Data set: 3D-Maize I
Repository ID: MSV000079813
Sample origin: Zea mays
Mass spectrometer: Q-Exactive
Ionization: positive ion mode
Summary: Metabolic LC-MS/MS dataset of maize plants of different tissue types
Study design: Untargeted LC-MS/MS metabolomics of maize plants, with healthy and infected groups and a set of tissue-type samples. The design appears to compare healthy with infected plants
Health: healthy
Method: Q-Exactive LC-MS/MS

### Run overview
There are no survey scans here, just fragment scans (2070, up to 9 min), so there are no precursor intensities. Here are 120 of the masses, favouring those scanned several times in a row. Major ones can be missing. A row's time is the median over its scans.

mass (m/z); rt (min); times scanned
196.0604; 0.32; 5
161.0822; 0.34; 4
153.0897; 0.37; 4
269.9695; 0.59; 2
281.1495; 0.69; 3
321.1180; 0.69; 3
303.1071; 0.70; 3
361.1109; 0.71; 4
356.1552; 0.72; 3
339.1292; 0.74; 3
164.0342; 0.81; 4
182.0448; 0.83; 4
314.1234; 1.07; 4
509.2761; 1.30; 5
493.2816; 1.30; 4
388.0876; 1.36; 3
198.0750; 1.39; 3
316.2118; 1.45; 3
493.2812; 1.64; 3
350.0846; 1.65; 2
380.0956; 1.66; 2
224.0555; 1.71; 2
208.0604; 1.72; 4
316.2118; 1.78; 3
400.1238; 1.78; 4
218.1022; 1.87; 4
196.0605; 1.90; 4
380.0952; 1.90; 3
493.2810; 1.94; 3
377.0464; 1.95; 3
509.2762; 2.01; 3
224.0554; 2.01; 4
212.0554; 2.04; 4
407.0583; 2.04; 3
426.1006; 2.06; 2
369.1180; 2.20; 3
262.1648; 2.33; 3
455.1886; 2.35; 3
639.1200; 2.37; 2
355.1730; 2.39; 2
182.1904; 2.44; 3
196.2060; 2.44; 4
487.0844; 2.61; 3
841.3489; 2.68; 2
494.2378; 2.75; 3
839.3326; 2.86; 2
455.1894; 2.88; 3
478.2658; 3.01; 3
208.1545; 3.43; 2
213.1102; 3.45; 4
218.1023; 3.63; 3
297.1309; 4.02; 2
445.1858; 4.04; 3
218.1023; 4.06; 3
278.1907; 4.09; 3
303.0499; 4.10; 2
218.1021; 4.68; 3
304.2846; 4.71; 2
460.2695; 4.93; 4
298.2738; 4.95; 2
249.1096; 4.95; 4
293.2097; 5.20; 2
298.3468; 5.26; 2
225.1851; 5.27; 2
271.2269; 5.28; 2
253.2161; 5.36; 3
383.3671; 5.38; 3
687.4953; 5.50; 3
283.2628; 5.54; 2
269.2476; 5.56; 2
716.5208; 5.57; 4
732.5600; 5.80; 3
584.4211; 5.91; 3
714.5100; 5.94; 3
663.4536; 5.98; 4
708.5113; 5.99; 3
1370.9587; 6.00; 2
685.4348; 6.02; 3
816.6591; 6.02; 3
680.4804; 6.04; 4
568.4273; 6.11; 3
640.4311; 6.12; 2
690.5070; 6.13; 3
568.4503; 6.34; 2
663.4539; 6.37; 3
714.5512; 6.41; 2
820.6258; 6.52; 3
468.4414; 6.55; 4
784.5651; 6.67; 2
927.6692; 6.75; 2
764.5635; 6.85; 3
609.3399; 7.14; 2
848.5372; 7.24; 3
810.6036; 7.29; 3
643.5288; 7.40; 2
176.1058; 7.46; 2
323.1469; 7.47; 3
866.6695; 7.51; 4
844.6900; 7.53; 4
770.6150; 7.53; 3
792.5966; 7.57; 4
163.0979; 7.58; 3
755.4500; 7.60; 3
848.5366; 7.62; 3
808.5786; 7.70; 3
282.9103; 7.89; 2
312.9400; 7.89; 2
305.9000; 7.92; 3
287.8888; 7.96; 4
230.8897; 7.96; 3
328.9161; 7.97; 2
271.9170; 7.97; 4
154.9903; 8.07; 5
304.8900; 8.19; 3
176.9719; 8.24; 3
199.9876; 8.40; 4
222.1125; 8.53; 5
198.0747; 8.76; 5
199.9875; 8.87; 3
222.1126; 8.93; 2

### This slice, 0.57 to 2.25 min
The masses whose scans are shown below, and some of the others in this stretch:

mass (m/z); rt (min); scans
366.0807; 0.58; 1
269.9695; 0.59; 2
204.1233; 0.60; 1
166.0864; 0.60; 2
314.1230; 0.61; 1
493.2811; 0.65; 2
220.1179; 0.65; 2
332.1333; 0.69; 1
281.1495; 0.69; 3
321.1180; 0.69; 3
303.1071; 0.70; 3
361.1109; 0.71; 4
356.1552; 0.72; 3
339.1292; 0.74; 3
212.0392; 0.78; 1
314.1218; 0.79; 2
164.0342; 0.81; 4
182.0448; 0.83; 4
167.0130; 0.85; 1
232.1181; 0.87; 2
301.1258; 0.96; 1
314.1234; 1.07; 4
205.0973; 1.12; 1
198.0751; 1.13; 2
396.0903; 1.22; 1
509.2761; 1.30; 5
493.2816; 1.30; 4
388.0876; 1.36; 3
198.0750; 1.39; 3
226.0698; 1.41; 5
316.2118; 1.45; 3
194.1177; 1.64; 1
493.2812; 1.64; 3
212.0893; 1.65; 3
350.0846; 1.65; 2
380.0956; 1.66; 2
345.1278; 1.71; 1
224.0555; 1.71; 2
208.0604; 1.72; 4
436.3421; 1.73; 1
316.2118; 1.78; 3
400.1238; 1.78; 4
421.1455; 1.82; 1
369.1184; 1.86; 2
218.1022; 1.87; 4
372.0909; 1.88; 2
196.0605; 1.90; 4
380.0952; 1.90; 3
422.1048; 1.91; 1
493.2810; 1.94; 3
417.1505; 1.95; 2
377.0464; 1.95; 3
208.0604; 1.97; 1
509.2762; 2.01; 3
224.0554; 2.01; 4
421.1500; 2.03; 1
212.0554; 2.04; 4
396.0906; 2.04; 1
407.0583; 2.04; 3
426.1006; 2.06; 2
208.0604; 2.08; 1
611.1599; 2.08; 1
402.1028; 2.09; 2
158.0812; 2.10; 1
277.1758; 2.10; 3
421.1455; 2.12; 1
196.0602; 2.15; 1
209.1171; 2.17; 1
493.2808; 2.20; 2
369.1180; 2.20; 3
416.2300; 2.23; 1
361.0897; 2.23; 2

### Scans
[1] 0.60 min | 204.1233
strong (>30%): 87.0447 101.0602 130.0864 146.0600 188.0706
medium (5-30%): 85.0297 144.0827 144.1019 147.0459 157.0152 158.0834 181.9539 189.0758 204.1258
Tentative composition C9H18NO4+.
Annotated peaks:
- 204.1258: C9H18NO4+ precursor
- 144.1019: C7H14NO2+ (loss of C2H4O2)
- 130.0864: C6H12NO2+ (loss of C3H6O2)
- 101.0602: C5H9O2+
- 87.0447: C4H7O2+
- 85.0297: C4H5O2+

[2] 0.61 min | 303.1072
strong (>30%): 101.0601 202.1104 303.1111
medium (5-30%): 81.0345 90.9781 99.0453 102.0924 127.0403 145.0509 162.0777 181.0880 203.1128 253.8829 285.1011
Ion formula C13H19O8+; adduct and structure open. This ion alone may not settle the call.
Annotated peaks:
- 303.1111: C13H19O8+ precursor
- 145.0509: C6H9O4+
- 127.0403: C6H7O3+
- 101.0601: C5H9O2+
- 99.0453: C5H7O2+
- 81.0345: C5H5O+

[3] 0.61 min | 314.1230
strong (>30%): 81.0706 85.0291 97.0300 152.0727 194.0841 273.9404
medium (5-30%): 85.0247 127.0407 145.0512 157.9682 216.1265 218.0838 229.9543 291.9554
Ion formula C14H20NO7+; adduct and structure open. A better scan would help confirm this. Much of the strong signal is not assigned to this ion.

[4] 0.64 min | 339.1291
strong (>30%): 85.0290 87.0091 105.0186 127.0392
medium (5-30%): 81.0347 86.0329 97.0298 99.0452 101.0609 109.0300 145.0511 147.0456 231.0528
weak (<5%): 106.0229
Ion formula C13H23O10+; adduct and structure open. This ion alone may not settle the call.
Annotated peaks:
- 127.0392: C6H7O3+
- 105.0186: C3H5O4+
- 101.0609: C5H9O2+
- 99.0452: C5H7O2+
- 85.0290: C4H5O2+
- 81.0347: C5H5O+

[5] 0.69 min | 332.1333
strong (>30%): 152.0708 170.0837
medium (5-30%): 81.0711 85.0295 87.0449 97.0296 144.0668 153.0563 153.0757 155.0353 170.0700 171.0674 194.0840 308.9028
Tentative composition C14H22NO8+. A better scan would help confirm this.
Annotated peaks:
- 171.0674: C11H9NO+•
- 155.0353: C7H7O4+
- 152.0708: C8H10NO2+
- 97.0296: C5H5O2+
- 87.0449: C4H7O2+
- 85.0295: C4H5O2+
- 81.0711: C6H9+

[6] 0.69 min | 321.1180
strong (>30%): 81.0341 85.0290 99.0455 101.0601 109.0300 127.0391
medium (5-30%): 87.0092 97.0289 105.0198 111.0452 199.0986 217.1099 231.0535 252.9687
Ion formula C13H21O9+; adduct and structure open. This ion alone may not settle the call.
Annotated peaks:
- 127.0391: C6H7O3+
- 111.0452: C6H7O2+
- 101.0601: C5H9O2+
- 97.0289: C5H5O2+
- 85.0290: C4H5O2+
- 81.0341: C5H5O+

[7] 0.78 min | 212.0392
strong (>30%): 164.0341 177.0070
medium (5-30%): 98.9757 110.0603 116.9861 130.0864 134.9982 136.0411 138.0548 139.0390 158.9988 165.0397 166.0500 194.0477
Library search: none. No formula scored well. Low-mass fragments fit 110.0603 C6H8NO+.

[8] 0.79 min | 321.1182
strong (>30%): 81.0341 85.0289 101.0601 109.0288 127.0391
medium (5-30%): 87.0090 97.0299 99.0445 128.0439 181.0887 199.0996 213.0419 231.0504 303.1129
Ion C13H21O9+, likely [M+H]+ of C13H20O9; structure open.
Annotated peaks:
- 231.0504: C9H11O7+ (loss of C4H10O2)
- 127.0391: C6H7O3+
- 109.0288: C6H5O2+
- 101.0601: C5H9O2+
- 99.0445: C5H7O2+
- 85.0289: C4H5O2+
- 81.0341: C5H5O+

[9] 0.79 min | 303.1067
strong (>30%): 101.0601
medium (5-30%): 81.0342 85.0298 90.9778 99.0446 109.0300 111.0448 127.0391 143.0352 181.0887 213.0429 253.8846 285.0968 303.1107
Tentative composition C13H19O8+. This ion alone may not settle the call.
Annotated peaks:
- 303.1107: C13H19O8+ precursor
- 285.0968: C13H17O7+ (loss of H2O)
- 143.0352: C6H7O4+
- 127.0391: C6H7O3+
- 111.0448: C6H7O2+
- 101.0601: C5H9O2+
- 99.0446: C5H7O2+
- 81.0342: C5H5O+

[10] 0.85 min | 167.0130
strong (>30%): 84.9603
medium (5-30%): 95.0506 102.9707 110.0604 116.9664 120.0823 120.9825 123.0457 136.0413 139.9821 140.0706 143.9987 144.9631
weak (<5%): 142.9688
Reads as inorganic or metal-containing ion.

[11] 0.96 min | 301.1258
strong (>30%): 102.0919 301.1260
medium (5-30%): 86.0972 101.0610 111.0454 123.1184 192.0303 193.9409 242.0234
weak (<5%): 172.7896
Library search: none. No formula scored well. Low-mass fragments fit 102.0919 C5H12NO+, 86.0972 C5H12N+. Commonly read as 86.0972 (leucine or isoleucine immonium), though other structures fit.

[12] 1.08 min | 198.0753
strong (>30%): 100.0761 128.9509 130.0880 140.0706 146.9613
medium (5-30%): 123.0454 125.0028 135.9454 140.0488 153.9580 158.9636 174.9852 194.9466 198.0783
Tentative composition C9H12NO4+. A better scan would help confirm this. Much of the strong signal is not assigned to this ion.

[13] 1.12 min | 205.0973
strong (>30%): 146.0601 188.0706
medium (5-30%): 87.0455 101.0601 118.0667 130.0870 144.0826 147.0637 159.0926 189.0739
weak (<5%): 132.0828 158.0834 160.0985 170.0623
[M+H]+ of C11H12N2O2, probably Tryptophan, NC(Cc1c[nH]c2ccccc12)C(=O)O. Class: Indoles and derivatives. A better scan would help confirm this.
Candidates for C11H12N2O2 [M+H]+, with the chance of each:
- Tryptophan, NC(Cc1c[nH]c2ccccc12)C(=O)O: 82%
- not listed: 18%
Annotated peaks:
- 188.0706: C11H10NO2+ (loss of NH3)
- 159.0926: C10H11N2+ tryptophan immonium
- 146.0601: C9H8NO+ (loss of C2H5NO)
- 101.0601: C5H9O2+

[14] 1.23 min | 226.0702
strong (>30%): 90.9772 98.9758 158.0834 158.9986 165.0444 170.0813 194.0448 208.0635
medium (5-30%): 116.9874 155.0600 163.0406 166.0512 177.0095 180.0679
Tentative composition C10H12NO5+. Much of the strong signal is not assigned to this ion.

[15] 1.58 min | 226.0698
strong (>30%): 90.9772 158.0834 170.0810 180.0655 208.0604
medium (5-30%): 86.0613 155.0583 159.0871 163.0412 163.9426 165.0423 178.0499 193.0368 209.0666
Tentative composition C10H12NO5+.
Annotated peaks:
- 208.0604: C10H10NO4+ (loss of H2O)
- 193.0368: C9H7NO4+•
- 180.0655: C9H10NO3+ (loss of CH2O2)
- 178.0499: C9H8NO3+ (loss of CH4O2)
- 170.0810: C8H12NO3+ (loss of C2O2)
- 165.0423: C8H7NO3+•
- 155.0583: C7H9NO3+•

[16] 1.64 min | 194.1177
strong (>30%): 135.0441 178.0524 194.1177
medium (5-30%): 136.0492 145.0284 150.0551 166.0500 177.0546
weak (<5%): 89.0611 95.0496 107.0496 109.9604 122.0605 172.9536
Tentative composition C11H16NO2+.
Annotated peaks:
- 194.1177: C11H16NO2+ precursor
- 150.0551: C8H8NO2+ (loss of C3H8)
- 135.0441: C8H7O2+ (loss of C3H9N)
- 122.0605: C7H8NO+ (loss of C4H8O)
- 107.0496: C7H7O+ (loss of C4H9NO)
- 95.0496: C6H7O+ (loss of C5H9NO)

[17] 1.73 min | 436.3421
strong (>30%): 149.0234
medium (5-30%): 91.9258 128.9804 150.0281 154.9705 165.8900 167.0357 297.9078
Ion formula C26H46NO4+; adduct and structure open. A better scan would help confirm this.
Candidates for C26H42O4 [M+NH4]+, with the chance of each:
- Dinonyl phthalate, CCCCCCCCCOC(=O)c1ccccc1C(=O)OCCCCCCCCC: 16%
- 2-octadecoxycarbonylbenzoic acid, CCCCCCCCCCCCCCCCCCOC(=O)c1ccccc1C(=O)O: 7%
- Octyl decyl phthalate, CCCCCCCCCCOC(=O)c1ccccc1C(=O)OCCCCCCCC: 6%
- 2-(16-methylheptadecan-7-yloxycarbonyl)benzoic acid, CCCCCCC(CCCCCCCCC(C)C)OC(=O)c1ccccc1C(=O)O: 4%
- 2-(11-methylheptadecoxycarbonyl)benzoic acid, CCCCCCC(C)CCCCCCCCCCOC(=O)c1ccccc1C(=O)O: 3%
- not listed: 64%
Annotated peaks:
- 149.0234: C8H5O3+

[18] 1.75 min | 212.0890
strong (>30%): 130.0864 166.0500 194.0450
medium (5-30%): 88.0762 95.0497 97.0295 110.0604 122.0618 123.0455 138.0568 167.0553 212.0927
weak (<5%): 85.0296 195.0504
Tentative composition C8H15NNaO4+. Much of the strong signal is not assigned to this ion.

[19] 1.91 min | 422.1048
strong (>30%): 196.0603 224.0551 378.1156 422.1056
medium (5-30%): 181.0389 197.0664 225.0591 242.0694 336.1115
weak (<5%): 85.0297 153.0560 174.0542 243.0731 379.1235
Ion formula C17H21NNaO10+; adduct and structure open. A better scan would help confirm this.

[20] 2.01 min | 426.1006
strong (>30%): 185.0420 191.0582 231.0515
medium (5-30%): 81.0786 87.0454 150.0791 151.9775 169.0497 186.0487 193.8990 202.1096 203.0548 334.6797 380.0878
Ion C16H21NNaO11+, likely [M+Na]+ of C16H21NO11; structure open. Class: Organooxygen compounds. A better scan would help confirm this.
Candidates for C16H21NO11 [M+Na]+, with the chance of each:
- COc1ccc2c(c1OC)OC(OC1OC(CO)C(O)C(O)C1O)C(=O)N2O: 42%
- COc1ccc2c(c1)OC(O)(C1(O)C(O)OC(CO)C(O)C1O)C(=O)N2OC: 4%
- COc1cc2c(cc1OC)N(O)C(=O)C(OC1OC(CO)C(O)C(O)C1O)O2 (in silico): 3%
- COc1c(CO)ccc2c1OC(OC1OC(CO)C(O)C(O)C1O)C(=O)N2O: 3%
- not listed: 48%
Annotated peaks:
- 231.0515: C9H11O7+
- 203.0548: C8H11O6+
- 191.0582: C10H9NO3+•
- 185.0420: C6H10NaO5+
- 169.0497: C8H9O4+

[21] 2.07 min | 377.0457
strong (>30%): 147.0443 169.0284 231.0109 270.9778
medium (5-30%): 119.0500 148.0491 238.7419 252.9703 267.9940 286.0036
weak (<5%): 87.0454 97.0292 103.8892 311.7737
Tentatively O=C(O)CC(O)(C(=O)O)C(OC(=O)C=Cc1ccc(O)cc1)C(=O)O (C15H14O10, [M+Na]+).
Candidates for C15H14O10 [M+Na]+, with the chance of each:
- O=C(O)CC(O)(C(=O)O)C(OC(=O)C=Cc1ccc(O)cc1)C(=O)O: 58%
- not listed: 42%
Annotated peaks:
- 231.0109: C6H8NaO8+
- 147.0443: C9H7O2+
- 119.0500: C8H7O+
- 97.0292: C5H5O2+

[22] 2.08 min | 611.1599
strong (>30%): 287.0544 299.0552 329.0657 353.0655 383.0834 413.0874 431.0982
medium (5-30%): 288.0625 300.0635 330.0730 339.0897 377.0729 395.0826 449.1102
Ion formula C27H31O16+; adduct and structure open.
Annotated peaks:
- 449.1102: C21H21O11+
- 431.0982: C21H19O10+
- 413.0874: C21H17O9+
- 395.0826: C14H19O13+
- 383.0834: C13H19O13+
- 377.0729: C14H17O12+
- 353.0655: C19H13O7+
- 329.0657: C17H13O7+
- 300.0635: C16H12O6+•
- 299.0552: C16H11O6+

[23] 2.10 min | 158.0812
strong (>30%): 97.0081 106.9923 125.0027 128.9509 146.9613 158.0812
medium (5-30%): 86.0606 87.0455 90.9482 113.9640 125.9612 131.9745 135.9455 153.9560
Ion formula C7H12NO3+; adduct and structure open. This ion alone may not settle the call. Much of the strong signal is not assigned to this ion.

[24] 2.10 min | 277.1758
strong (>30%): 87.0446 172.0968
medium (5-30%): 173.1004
Tentative composition C12H25N2O5+.
Annotated peaks:
- 172.0968: C8H14NO3+
- 87.0446: C4H7O2+

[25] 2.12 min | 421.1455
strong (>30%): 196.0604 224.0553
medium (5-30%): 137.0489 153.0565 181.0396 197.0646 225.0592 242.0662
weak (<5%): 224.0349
Comes out with scan 20, and together they fit one molecule, C16H21NO11, as [M+Na]+ there and [M+NH4]+ here. Likely COc1ccc2c(c1OC)OC(OC1OC(CO)C(O)C(O)C1O)C(=O)N2O or a close isomer (C16H21NO11, [M+NH4]+). Class: Organooxygen compounds.
Annotated peaks:
- 242.0662: C10H12NO6+
- 224.0553: C10H10NO5+
- 196.0604: C9H10NO4+

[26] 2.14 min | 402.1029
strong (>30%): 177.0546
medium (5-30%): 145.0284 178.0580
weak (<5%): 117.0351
Ion C16H20NO11+, likely [M+NH4]+ of C16H16O11; structure open.
Annotated peaks:
- 177.0546: C10H9O3+
- 145.0284: C9H5O2+

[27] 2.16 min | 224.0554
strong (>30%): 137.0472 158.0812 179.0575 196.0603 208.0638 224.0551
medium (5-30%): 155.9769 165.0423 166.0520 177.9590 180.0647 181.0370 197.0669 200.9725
Ion formula C10H10NO5+; adduct and structure open. A better scan would help confirm this.

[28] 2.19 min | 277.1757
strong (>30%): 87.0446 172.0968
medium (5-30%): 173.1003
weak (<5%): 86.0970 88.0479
Tentative composition C12H25N2O5+.
Annotated peaks:
- 172.0968: C8H14NO3+
- 87.0446: C4H7O2+

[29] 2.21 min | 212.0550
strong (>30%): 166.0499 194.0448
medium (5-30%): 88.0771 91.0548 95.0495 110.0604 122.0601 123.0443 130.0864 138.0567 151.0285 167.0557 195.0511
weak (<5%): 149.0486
[M+H]+ of C9H9NO5, probably DIMBOA, COc1ccc2c(c1)OC(O)C(=O)N2O. Class: Benzoxazines.
Candidates for C9H9NO5 [M+H]+, with the chance of each:
- DIMBOA, COc1ccc2c(c1)OC(O)C(=O)N2O: 77%
- not listed: 23%
Annotated peaks:
- 194.0448: C9H8NO4+ (loss of H2O)
- 166.0499: C8H8NO3+ (loss of CH2O2)
- 123.0443: C7H7O2+ (loss of C2H3NO3)
- 122.0601: C7H8NO+ (loss of C2H2O4)
- 110.0604: C6H8NO+
- 95.0495: C6H7O+
- 91.0548: C7H7+

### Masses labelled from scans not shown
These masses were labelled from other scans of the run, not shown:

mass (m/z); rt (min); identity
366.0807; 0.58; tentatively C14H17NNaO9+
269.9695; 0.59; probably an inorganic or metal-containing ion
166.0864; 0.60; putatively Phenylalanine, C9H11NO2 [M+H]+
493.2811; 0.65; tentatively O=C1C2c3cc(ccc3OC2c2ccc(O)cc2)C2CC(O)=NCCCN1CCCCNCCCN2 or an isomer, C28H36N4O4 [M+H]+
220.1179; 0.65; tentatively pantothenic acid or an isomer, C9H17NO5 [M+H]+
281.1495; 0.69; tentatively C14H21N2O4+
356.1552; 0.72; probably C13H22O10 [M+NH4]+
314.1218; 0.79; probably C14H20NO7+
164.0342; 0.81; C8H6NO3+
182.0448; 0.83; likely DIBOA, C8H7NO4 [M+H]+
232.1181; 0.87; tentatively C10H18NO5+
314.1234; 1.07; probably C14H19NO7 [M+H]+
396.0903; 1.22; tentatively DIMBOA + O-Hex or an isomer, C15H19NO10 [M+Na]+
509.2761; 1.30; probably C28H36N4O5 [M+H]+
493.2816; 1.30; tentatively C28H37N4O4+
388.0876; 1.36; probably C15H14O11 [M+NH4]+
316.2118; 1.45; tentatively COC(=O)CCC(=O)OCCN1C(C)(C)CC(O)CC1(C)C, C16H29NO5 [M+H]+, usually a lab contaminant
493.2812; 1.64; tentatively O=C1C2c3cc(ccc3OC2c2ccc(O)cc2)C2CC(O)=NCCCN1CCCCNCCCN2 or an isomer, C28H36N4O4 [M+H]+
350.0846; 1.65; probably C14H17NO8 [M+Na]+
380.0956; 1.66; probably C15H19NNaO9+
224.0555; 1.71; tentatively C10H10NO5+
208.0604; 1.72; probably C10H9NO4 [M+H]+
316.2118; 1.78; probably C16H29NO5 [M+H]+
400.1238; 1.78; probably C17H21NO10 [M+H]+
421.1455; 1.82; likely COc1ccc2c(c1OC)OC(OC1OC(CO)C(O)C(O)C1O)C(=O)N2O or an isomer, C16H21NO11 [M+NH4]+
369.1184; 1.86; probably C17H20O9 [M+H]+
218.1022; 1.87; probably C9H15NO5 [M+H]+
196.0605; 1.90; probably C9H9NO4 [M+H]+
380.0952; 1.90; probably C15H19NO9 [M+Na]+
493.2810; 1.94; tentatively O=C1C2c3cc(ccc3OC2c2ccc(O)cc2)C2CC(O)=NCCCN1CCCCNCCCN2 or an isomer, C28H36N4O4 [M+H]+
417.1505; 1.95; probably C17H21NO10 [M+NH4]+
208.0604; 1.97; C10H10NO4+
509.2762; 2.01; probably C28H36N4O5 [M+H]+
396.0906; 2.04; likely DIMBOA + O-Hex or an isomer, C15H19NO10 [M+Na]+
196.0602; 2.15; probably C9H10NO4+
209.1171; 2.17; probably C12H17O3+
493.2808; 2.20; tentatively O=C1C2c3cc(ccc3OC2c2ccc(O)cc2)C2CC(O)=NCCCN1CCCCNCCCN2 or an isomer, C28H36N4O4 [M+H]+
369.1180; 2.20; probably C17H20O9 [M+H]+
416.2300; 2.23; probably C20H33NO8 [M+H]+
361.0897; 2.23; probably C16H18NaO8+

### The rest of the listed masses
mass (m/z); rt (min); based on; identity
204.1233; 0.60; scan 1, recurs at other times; tentatively C9H18NO4+ (perhaps background, or a peak's tail)
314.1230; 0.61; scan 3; probably C14H20NO7+ (the spectrum may be mixed)
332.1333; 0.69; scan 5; tentatively C14H22NO8+
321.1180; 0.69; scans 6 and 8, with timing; probably [M+H-H2O]+ of the molecule that gives 356.1552 (C13H22O10)
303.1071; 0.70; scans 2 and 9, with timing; probably [M+H-2H2O]+ of the molecule that gives 356.1552 (C13H22O10)
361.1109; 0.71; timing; probably [M+Na]+ of the molecule that gives 356.1552 (C13H22O10)
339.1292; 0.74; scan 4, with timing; probably [M+H]+ of the molecule that gives 356.1552 (C13H22O10)
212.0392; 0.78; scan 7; not assigned
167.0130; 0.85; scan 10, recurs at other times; probably an inorganic or metal-containing ion (perhaps background, or a peak's tail)
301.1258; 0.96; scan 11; not assigned
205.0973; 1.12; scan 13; likely Tryptophan, C11H12N2O2 [M+H]+
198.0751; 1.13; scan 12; tentatively C9H12NO4+ (the spectrum may be mixed)
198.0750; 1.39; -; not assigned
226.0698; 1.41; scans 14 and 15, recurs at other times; tentatively C10H12NO5+ (the spectrum may be mixed) (perhaps background, or a peak's tail)
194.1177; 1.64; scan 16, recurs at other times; tentatively C11H16NO2+ (perhaps background, or a peak's tail)
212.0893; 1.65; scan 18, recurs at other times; tentatively C8H15NNaO4+ (the spectrum may be mixed) (perhaps background, or a peak's tail)
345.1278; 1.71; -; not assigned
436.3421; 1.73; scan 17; probably C26H46NO4+
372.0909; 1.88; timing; probably [M+NH4]+ of the molecule that gives 377.0464 (C15H14O10)
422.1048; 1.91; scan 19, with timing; probably [M+Na]+ of the molecule that gives 417.1505 (C17H21NO10)
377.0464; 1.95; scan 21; tentatively O=C(O)CC(O)(C(=O)O)C(OC(=O)C=Cc1ccc(O)cc1)C(=O)O, C15H14O10 [M+Na]+
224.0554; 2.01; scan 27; probably C10H10NO5+
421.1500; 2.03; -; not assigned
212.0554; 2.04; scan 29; likely DIMBOA, C9H9NO5 [M+H]+
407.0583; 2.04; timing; probably [M+Na]+ of the molecule that gives 402.1028 (C16H16O11)
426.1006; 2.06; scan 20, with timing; probably [M+Na]+ of the molecule that gives 421.1455 (C16H21NO11)
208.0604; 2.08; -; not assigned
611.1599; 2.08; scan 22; C27H31O16+
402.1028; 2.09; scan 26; probably C16H16O11 [M+NH4]+
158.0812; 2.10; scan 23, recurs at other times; probably C7H12NO3+ (the spectrum may be mixed) (perhaps background, or a peak's tail)
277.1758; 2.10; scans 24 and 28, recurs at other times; tentatively C12H25N2O5+ (perhaps background, or a peak's tail)
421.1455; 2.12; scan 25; likely COc1ccc2c(c1OC)OC(OC1OC(CO)C(O)C(O)C1O)C(=O)N2O or an isomer, C16H21NO11 [M+NH4]+

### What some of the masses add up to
- At 0.72 min, 5 masses probably come from one molecule, C13H22O10: 356.1552 [M+NH4]+, 339.1292 [M+H]+, 361.1109 [M+Na]+, 321.1180 [M+H-H2O]+ and 303.1071 [M+H-2H2O]+.
- At 1.95 min, 2 masses probably come from one molecule, C17H21NO10: 417.1505 [M+NH4]+ and 422.1048 [M+Na]+.
- At 1.95 min, 2 masses probably come from one molecule, tentatively O=C(O)CC(O)(C(=O)O)C(OC(=O)C=Cc1ccc(O)cc1)C(=O)O (C15H14O10): 377.0464 [M+Na]+ and 372.0909 [M+NH4]+.
- At 2.09 min, 2 masses probably come from one molecule, C16H16O11: 402.1028 [M+NH4]+ and 407.0583 [M+Na]+.
- At 2.12 min, 2 masses probably come from one molecule, likely COc1ccc2c(c1OC)OC(OC1OC(CO)C(O)C(O)C1O)C(=O)N2O or an isomer (C16H21NO11): 421.1455 [M+NH4]+ and 426.1006 [M+Na]+.